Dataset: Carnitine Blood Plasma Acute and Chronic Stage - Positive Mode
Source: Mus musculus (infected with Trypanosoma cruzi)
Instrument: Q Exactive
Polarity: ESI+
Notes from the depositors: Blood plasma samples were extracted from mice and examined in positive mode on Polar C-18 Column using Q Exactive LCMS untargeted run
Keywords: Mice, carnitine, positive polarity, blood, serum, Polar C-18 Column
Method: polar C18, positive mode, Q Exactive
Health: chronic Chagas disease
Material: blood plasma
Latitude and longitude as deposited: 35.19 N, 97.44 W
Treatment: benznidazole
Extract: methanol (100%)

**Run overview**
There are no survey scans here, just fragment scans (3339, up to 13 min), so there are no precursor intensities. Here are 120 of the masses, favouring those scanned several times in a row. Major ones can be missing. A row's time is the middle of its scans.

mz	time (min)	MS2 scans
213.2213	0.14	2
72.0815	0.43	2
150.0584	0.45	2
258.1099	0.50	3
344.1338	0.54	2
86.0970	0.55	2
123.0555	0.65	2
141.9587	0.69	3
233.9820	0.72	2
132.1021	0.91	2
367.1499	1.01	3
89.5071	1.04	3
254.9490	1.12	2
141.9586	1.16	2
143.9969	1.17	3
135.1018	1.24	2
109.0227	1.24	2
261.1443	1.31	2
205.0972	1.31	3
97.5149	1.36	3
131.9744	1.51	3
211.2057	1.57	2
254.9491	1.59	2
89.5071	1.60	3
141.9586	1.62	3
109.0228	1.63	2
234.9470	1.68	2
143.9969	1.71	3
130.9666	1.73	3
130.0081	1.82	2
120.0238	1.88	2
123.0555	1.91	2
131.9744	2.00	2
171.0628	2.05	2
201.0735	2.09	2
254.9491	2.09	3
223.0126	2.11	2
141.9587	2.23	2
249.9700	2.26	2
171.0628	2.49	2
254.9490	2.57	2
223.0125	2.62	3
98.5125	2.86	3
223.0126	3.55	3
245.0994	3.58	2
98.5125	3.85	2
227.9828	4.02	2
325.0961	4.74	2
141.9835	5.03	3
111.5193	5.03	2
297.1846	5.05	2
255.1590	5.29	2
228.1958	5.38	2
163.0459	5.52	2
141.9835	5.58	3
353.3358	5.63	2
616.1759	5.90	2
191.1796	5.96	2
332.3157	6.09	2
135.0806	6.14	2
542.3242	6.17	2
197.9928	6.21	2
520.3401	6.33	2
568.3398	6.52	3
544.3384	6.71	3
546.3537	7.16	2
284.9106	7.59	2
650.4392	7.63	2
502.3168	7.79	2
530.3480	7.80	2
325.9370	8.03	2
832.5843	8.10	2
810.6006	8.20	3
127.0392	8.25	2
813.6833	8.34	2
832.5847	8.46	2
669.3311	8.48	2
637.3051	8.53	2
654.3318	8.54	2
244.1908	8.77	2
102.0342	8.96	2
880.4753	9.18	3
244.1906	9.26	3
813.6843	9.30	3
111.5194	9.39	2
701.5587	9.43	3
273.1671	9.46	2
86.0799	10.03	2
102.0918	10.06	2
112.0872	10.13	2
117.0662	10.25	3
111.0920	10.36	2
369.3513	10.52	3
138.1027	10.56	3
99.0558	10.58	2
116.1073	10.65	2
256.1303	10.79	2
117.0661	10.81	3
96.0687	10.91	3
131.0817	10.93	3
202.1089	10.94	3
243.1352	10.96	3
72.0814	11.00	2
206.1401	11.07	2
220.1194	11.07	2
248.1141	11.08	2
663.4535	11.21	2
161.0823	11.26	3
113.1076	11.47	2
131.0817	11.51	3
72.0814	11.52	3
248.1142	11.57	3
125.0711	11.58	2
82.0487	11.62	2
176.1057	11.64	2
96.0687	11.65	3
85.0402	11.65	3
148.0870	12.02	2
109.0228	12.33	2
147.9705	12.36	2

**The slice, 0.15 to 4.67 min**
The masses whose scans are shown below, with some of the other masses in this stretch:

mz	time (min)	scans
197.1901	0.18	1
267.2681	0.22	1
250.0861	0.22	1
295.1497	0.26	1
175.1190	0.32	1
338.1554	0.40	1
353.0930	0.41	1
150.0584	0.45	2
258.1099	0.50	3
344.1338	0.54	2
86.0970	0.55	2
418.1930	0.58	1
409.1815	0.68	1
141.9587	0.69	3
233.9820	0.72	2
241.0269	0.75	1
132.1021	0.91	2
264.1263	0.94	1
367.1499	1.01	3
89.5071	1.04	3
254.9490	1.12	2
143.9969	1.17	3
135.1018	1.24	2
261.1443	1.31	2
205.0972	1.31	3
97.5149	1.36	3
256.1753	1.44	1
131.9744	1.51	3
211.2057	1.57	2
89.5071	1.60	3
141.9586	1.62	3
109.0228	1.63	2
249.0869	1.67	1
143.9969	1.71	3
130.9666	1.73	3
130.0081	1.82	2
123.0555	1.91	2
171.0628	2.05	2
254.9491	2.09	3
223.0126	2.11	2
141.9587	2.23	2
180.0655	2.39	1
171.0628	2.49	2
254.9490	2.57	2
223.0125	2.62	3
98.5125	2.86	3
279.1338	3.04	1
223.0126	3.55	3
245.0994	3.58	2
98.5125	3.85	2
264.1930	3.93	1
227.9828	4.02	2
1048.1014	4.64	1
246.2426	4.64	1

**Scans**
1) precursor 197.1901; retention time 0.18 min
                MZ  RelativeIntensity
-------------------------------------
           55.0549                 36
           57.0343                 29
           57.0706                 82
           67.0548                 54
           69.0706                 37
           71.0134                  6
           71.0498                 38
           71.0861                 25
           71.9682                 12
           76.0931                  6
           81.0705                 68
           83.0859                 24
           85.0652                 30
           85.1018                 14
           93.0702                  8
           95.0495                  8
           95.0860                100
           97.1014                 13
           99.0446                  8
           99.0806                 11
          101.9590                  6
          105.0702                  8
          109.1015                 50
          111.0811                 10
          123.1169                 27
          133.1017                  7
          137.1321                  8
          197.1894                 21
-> Ion formula C13H25O+; adduct and structure open. Estimated probability 0.99.
Assigned peaks:
  m/z 197.1894 C13H25O+ precursor
  m/z 137.1321 C10H17+ (loss of C3H8O)
  m/z 123.1169 C9H15+ (loss of C4H10O)
  m/z 111.0811 C7H11O+ (loss of C6H14)
  m/z 109.1015 C8H13+ (loss of C5H12O)
  m/z 99.0806 C6H11O+ (loss of C7H14)
  m/z 97.1014 C7H13+
  m/z 95.0860 C7H11+
  m/z 93.0702 C7H9+
  m/z 85.1018 C6H13+
  m/z 85.0652 C5H9O+
  m/z 83.0859 C6H11+
  m/z 81.0705 C6H9+
  m/z 71.0861 C5H11+
  m/z 71.0498 C4H7O+
  m/z 69.0706 C5H9+
  m/z 67.0548 C5H7+
  m/z 57.0706 C4H9+
  m/z 57.0343 C3H5O+
  m/z 55.0549 C4H7+

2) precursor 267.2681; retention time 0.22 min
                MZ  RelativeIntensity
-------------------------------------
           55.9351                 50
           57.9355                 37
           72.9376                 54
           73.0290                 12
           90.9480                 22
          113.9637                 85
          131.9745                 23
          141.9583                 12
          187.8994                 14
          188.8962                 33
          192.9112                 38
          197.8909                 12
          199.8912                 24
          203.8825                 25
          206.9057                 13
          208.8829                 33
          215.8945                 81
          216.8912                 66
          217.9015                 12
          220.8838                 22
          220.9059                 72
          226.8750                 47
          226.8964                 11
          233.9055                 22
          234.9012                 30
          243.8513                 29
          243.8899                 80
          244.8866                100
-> Ion formula C18H35O+; adduct and structure open. This scan alone may not settle the call. Some main peaks are unassigned, so the spectrum may be mixed.

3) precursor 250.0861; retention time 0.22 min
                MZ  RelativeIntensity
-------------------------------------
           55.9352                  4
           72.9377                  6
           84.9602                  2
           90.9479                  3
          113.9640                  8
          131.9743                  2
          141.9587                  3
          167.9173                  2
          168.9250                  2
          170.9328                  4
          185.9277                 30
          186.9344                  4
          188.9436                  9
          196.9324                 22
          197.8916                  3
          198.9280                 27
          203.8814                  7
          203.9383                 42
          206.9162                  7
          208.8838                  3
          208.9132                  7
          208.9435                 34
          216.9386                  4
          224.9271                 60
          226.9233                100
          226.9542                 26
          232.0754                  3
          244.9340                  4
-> Ion formula C16H12NO2+; adduct and structure open. This scan alone may not settle the call. Some main peaks are unassigned, so the spectrum may be mixed.

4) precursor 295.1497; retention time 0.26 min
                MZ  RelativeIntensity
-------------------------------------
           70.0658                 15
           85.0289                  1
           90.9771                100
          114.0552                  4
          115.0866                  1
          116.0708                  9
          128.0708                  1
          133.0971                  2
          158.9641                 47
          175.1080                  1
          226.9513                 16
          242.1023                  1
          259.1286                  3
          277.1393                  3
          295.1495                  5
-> Ion formula C11H23N2O7+; adduct and structure open. This scan alone may not settle the call. Some main peaks are unassigned, so the spectrum may be mixed.

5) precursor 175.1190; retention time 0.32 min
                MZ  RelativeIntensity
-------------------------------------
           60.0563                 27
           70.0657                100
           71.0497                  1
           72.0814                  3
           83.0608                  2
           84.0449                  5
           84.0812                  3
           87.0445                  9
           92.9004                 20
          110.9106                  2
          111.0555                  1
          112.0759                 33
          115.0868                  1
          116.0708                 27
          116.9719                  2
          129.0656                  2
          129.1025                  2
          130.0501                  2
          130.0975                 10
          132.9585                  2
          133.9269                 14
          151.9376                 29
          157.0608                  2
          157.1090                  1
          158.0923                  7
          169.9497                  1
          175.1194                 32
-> [M+H]+ of C6H14N4O2. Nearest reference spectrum Arginine, N=C(N)NCCCC(N)C(=O)O; the fit is partial, so an isomer is as likely.
Assigned peaks:
  m/z 175.1194 C6H15N4O2+ precursor
  m/z 158.0923 C6H12N3O2+ (loss of NH3)
  m/z 130.0975 C5H12N3O+ (loss of CH3NO)
  m/z 116.0708 C5H10NO2+ (loss of CH5N3)
  m/z 72.0814 C4H10N+
  m/z 71.0497 C4H7O+
  m/z 70.0657 C4H8N+

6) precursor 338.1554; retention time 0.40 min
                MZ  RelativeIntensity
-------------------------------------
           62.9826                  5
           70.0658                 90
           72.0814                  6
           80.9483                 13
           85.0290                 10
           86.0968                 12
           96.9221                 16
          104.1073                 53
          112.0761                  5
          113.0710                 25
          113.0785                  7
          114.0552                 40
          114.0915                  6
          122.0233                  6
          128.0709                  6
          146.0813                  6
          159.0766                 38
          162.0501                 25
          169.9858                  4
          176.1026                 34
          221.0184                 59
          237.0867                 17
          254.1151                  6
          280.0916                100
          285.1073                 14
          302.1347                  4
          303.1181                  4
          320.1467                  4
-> C12H24N3O8+; most likely C12H23N3O8 as [M+H]+. No structure assigned. Estimated probability 0.97.
Assigned peaks:
  m/z 320.1467 C12H22N3O7+ (loss of H2O)
  m/z 254.1151 C11H16N3O4+
  m/z 237.0867 C11H13N2O4+
  m/z 176.1026 C6H14N3O3+
  m/z 159.0766 C6H11N2O3+
  m/z 146.0813 C6H12NO3+
  m/z 128.0709 C6H10NO2+
  m/z 122.0233 C6H4NO2+
  m/z 114.0915 C6H12NO+
  m/z 114.0552 C5H8NO2+
  m/z 113.0710 C5H9N2O+
  m/z 112.0761 C6H10NO+
  m/z 104.1073 C5H14NO+
  m/z 86.0968 C5H12N+
  m/z 85.0290 C4H5O2+
  m/z 72.0814 C4H10N+
  m/z 70.0658 C4H8N+
Ranked candidates for C12H23N3O8 [M+H]+:
  NC(=O)NCCCC(NC1OC(CO)C(O)C(O)C1O)C(=O)O 21%
  NC(=O)NCCCC(NC(C=O)C(O)C(O)C(O)CO)C(=O)O (in silico) 3%
  not listed 76%

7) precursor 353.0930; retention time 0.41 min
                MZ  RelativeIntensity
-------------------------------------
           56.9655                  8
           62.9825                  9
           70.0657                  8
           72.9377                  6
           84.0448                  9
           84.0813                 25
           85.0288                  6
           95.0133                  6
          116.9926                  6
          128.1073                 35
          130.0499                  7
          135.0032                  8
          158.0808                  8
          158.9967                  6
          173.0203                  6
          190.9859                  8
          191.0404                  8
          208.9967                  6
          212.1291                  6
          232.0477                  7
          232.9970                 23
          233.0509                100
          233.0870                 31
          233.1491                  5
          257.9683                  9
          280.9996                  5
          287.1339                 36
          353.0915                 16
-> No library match. No confident formula. Low-mass fragments fit 130.0499 C5H8NO3+, 128.1073 C7H14NO+, 95.0133 C5H3O2+, 85.0288 C4H5O2+, 84.0813 C5H10N+, 84.0448 C4H6NO+, 70.0657 C4H8N+.

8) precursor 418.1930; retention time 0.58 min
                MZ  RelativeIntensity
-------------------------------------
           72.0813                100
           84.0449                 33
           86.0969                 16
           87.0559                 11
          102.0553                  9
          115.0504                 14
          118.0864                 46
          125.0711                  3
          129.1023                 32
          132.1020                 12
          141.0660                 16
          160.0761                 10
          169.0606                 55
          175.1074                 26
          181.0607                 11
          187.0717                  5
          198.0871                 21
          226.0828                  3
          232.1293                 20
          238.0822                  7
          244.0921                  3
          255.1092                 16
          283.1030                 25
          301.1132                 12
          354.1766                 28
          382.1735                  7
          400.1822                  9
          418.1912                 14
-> C16H28N5O8+; most likely C16H27N5O8 as [M+H]+. No structure assigned. Estimated probability 0.98. Class: Polypeptides.
Assigned peaks:
  m/z 418.1912 C16H28N5O8+ precursor
  m/z 400.1822 C16H26N5O7+ (loss of H2O)
  m/z 382.1735 C16H24N5O6+ (loss of 2 H2O)
  m/z 238.0822 C10H12N3O4+
  m/z 232.1293 C9H18N3O4+
  m/z 198.0871 C8H12N3O3+
  m/z 187.0717 C7H11N2O4+
  m/z 181.0607 C8H9N2O3+
  m/z 175.1074 C7H15N2O3+
  m/z 169.0606 C7H9N2O3+
  m/z 160.0761 C10H10NO+
  m/z 141.0660 C6H9N2O2+
  m/z 132.1020 C6H14NO2+
  m/z 129.1023 C6H13N2O+
  m/z 118.0864 C5H12NO2+
  m/z 115.0504 C4H7N2O2+
  m/z 102.0553 C4H8NO2+
  m/z 87.0559 C3H7N2O+
  m/z 86.0969 C5H12N+
  m/z 84.0449 C4H6NO+
  m/z 72.0813 C4H10N+
Ranked candidates for C16H27N5O8 [M+H]+:
  CC(C)C(NC(=O)CNC(=O)CNC(=O)CNC(=O)C(N)CCC(=O)O)C(=O)O (in silico) 21%
  not listed 79%

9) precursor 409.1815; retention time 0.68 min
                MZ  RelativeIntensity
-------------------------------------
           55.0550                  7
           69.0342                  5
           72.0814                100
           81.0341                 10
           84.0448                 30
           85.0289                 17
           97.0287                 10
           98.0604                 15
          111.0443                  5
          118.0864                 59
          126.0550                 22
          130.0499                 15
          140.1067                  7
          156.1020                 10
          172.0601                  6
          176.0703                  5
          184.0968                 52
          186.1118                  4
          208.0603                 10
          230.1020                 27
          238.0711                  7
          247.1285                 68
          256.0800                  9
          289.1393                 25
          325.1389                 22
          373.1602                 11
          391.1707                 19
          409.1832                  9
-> C16H29N2O10+; most likely C16H28N2O10 as [M+H]+. No structure assigned. Estimated probability 0.97. Class: Carboxylic acids and derivatives.
Assigned peaks:
  m/z 409.1832 C16H29N2O10+ precursor
  m/z 391.1707 C16H27N2O9+ (loss of H2O)
  m/z 373.1602 C16H25N2O8+ (loss of 2 H2O)
  m/z 325.1389 C15H21N2O6+
  m/z 289.1393 C12H21N2O6+
  m/z 247.1285 C10H19N2O5+
  m/z 230.1020 C10H16NO5+
  m/z 208.0603 C10H10NO4+
  m/z 184.0968 C9H14NO3+
  m/z 176.0703 C10H10NO2+
  m/z 172.0601 C7H10NO4+
  m/z 156.1020 C8H14NO2+
  m/z 140.1067 C8H14NO+
  m/z 130.0499 C5H8NO3+
  m/z 126.0550 C6H8NO2+
  m/z 118.0864 C5H12NO2+
  m/z 111.0443 C6H7O2+
  m/z 98.0604 C5H8NO+
  m/z 97.0287 C5H5O2+
  m/z 85.0289 C4H5O2+
  m/z 84.0448 C4H6NO+
  m/z 81.0341 C5H5O+
  m/z 72.0814 C4H10N+
  m/z 69.0342 C4H5O+
  m/z 55.0550 C4H7+

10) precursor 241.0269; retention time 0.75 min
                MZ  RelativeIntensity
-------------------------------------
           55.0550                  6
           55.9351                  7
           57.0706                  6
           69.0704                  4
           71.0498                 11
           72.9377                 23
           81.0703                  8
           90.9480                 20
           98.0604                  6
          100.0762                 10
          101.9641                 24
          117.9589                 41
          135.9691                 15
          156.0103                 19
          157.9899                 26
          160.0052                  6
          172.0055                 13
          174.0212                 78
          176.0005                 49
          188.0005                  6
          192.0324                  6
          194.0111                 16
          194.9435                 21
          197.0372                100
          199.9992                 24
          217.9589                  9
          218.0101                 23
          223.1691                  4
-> Reads as iron adduct ion (FeC8H13N2O3+). Estimated probability 0.88.

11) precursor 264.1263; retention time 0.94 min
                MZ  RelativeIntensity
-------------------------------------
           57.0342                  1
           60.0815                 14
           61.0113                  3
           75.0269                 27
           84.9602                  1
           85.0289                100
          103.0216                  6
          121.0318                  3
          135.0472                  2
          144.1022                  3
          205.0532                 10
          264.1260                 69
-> Ion formula C11H22NO4S+; adduct and structure open. Estimated probability 0.97. Class: Fatty Acyls.
Assigned peaks:
  m/z 264.1260 C11H22NO4S+ precursor
  m/z 205.0532 C8H13O4S+ (loss of C3H9N)
  m/z 103.0216 C4H7OS+
  m/z 85.0289 C4H5O2+
  m/z 75.0269 C3H7S+
  m/z 60.0815 C3H10N+

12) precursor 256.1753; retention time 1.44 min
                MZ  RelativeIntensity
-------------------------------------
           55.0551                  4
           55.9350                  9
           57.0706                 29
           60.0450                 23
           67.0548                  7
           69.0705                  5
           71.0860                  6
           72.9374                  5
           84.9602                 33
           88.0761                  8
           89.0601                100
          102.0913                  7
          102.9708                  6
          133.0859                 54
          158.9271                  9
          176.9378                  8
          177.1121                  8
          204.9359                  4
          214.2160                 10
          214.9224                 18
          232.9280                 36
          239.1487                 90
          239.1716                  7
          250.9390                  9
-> Ion formula C10H26NO6+; adduct and structure open. Estimated probability 0.96.
Assigned peaks:
  m/z 239.1487 C10H23O6+ (loss of NH3)
  m/z 177.1121 C8H17O4+
  m/z 133.0859 C6H13O3+
  m/z 89.0601 C4H9O2+
  m/z 71.0860 C5H11+
  m/z 69.0705 C5H9+
  m/z 67.0548 C5H7+
  m/z 57.0706 C4H9+
  m/z 55.0551 C4H7+

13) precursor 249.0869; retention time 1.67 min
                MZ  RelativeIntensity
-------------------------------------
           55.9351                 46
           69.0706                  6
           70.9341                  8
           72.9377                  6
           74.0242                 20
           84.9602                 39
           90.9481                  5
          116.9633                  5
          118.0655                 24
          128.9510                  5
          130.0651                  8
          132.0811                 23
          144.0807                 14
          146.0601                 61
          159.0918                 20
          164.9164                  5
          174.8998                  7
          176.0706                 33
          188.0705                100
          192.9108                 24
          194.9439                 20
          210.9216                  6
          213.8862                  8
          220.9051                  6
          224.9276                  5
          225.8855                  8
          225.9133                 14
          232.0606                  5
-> C12H13N2O4+; most likely C12H12N2O4 as [M+H]+. No structure assigned. Estimated probability 0.95.
Assigned peaks:
  m/z 232.0606 C12H10NO4+ (loss of NH3)
  m/z 188.0705 C11H10NO2+ (loss of CH3NO2)
  m/z 176.0706 C10H10NO2+ (loss of C2H3NO2)
  m/z 159.0918 C10H11N2+ (loss of C2H2O4)
  m/z 146.0601 C9H8NO+
  m/z 144.0807 C10H10N+
  m/z 132.0811 C9H10N+
  m/z 130.0651 C9H8N+
  m/z 118.0655 C8H8N+
  m/z 74.0242 C2H4NO2+
  m/z 69.0706 C5H9+
Ranked candidates for C12H12N2O4 [M+H]+:
  2-(carboxyamino)-3-(1H-indol-3-yl)propanoic acid, O=C(O)NC(Cc1c[nH]c2ccccc12)C(=O)O 11%
  3-(2-amino-2-carboxyethyl)indole-1-carboxylic acid, NC(Cc1cn(C(=O)O)c2ccccc12)C(=O)O 3%
  not listed 86%

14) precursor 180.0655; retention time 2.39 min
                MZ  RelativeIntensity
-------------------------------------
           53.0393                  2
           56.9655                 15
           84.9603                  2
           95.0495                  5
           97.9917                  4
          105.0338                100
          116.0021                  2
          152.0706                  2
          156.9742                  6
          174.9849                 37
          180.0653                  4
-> Ion formula C9H10NO3+; adduct and structure open. Estimated probability 1.00. Class: Benzene and substituted derivatives.
Assigned peaks:
  m/z 180.0653 C9H10NO3+ precursor
  m/z 105.0338 C7H5O+ (loss of C2H5NO2)
  m/z 95.0495 C6H7O+ (loss of C3H3NO2)

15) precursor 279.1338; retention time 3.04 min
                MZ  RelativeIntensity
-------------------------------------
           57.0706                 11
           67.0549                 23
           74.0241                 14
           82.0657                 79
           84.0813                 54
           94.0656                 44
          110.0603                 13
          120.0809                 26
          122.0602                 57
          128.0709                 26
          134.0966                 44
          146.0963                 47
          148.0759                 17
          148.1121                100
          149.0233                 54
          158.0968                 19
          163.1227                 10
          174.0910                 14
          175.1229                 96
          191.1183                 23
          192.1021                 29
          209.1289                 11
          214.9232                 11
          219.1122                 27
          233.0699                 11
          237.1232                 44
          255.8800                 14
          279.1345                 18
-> Best ion formula, uncertain: C14H19N2O4+. Estimated probability 0.52.
Assigned peaks:
  m/z 279.1345 C14H19N2O4+ precursor
  m/z 237.1232 C12H17N2O3+ (loss of C2H2O)
  m/z 233.0699 C12H11NO4+•
  m/z 209.1289 C11H17N2O2+ (loss of C3H2O2)
  m/z 192.1021 C11H14NO2+ (loss of C3H5NO2)
  m/z 191.1183 C11H15N2O+ (loss of C3H4O3)
  m/z 175.1229 C11H15N2+
  m/z 174.0910 C11H12NO+
  m/z 163.1227 C10H15N2+
  m/z 158.0968 C11H12N+
  m/z 149.0233 C8H5O3+
  m/z 148.1121 C10H14N+
  m/z 148.0759 C9H10NO+
  m/z 146.0963 C10H12N+
  m/z 134.0966 C9H12N+
  m/z 128.0709 C6H10NO2+
  m/z 122.0602 C7H8NO+
  m/z 120.0809 C8H10N+
  m/z 110.0603 C6H8NO+
  m/z 94.0656 C6H8N+
  m/z 84.0813 C5H10N+
  m/z 82.0657 C5H8N+
  m/z 74.0241 C2H4NO2+
  m/z 67.0549 C5H7+
  m/z 57.0706 C4H9+

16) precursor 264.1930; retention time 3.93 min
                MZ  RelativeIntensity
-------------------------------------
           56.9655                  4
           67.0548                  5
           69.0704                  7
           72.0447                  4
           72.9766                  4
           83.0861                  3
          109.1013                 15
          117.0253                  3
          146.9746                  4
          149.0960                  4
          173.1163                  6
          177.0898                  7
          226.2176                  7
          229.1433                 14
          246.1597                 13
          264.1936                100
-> Ion formula C14H27NNaO2+; adduct and structure open. This ion alone may not settle the call. Estimated probability 0.95.
Assigned peaks:
  m/z 264.1936 C14H27NNaO2+ precursor
  m/z 177.0898 C9H14NaO2+ (loss of C5H13N)
  m/z 109.1013 C8H13+
  m/z 83.0861 C6H11+
  m/z 72.0447 C3H6NO+
  m/z 69.0704 C5H9+
  m/z 67.0548 C5H7+

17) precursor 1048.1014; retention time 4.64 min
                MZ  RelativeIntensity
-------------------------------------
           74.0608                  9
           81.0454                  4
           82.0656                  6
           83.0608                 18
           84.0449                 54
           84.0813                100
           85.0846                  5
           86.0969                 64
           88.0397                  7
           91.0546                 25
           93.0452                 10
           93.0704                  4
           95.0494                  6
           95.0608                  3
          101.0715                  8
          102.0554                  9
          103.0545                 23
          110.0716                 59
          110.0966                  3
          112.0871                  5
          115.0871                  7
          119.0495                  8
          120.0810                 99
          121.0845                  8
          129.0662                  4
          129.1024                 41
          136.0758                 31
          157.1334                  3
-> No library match. No confident formula. Low-mass fragments fit 136.0758 C8H10NO+, 129.1024 C6H13N2O+, 120.0810 C8H10N+, 115.0871 C5H11N2O+, 110.0716 C5H8N3+, 103.0545 C8H7+, 102.0554 C4H8NO2+, 101.0715 C4H9N2O+, 95.0494 C6H7O+, 93.0452 C5H5N2+, 91.0546 C7H7+, 88.0397 C3H6NO2+, 86.0969 C5H12N+, 84.0813 C5H10N+, 84.0449 C4H6NO+, 83.0608 C4H7N2+, 82.0656 C5H8N+, 74.0608 C3H8NO+.

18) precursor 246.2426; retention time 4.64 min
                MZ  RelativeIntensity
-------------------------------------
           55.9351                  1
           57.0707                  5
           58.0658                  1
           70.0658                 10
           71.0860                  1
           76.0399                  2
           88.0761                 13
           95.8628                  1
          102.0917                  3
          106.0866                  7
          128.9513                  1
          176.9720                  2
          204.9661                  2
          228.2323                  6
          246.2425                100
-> Ion formula C14H32NO2+; adduct and structure open. Estimated probability 1.00.
Assigned peaks:
  m/z 246.2425 C14H32NO2+ precursor
  m/z 228.2323 C14H30NO+ (loss of H2O)
  m/z 71.0860 C5H11+
  m/z 57.0707 C4H9+

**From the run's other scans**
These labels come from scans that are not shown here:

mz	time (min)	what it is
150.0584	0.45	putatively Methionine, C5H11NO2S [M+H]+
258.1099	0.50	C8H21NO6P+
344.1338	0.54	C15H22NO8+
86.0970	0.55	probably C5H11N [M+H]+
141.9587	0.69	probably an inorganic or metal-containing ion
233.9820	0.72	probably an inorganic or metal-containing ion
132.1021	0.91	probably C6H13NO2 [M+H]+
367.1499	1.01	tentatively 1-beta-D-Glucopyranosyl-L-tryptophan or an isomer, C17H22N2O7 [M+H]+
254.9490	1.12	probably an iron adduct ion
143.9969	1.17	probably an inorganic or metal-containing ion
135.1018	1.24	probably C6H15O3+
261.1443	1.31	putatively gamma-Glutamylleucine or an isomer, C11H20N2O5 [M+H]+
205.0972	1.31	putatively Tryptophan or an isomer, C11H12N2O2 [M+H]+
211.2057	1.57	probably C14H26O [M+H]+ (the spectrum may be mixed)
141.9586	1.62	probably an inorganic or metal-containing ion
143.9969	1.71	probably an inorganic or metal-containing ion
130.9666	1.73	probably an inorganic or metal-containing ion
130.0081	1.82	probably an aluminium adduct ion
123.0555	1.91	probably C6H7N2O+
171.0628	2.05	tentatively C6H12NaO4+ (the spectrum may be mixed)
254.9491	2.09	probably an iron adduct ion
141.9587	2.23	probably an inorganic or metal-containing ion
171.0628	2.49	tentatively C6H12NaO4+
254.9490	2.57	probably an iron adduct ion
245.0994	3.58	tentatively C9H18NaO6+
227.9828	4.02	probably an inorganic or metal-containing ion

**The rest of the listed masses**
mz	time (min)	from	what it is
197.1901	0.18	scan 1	C13H25O+
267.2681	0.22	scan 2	probably C18H35O+ (the spectrum may be mixed)
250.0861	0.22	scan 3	probably C16H12NO2+ (the spectrum may be mixed)
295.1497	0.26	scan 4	probably C11H23N2O7+ (the spectrum may be mixed)
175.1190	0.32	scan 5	tentatively Arginine or an isomer, C6H14N4O2 [M+H]+
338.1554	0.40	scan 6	probably C12H23N3O8 [M+H]+
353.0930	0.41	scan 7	unknown
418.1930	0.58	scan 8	probably C16H27N5O8 [M+H]+
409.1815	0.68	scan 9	probably C16H28N2O10 [M+H]+
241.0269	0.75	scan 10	probably an iron adduct ion
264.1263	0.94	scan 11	C11H22NO4S+
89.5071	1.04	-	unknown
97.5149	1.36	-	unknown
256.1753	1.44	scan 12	C10H26NO6+
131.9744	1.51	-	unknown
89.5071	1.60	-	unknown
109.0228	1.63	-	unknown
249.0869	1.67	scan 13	probably C12H12N2O4 [M+H]+
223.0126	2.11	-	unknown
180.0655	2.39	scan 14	C9H10NO3+
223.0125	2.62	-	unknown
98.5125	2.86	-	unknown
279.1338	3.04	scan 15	tentatively C14H19N2O4+
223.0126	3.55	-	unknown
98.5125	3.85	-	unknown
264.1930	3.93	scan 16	probably C14H27NNaO2+
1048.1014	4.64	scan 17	unknown
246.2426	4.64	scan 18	C14H32NO2+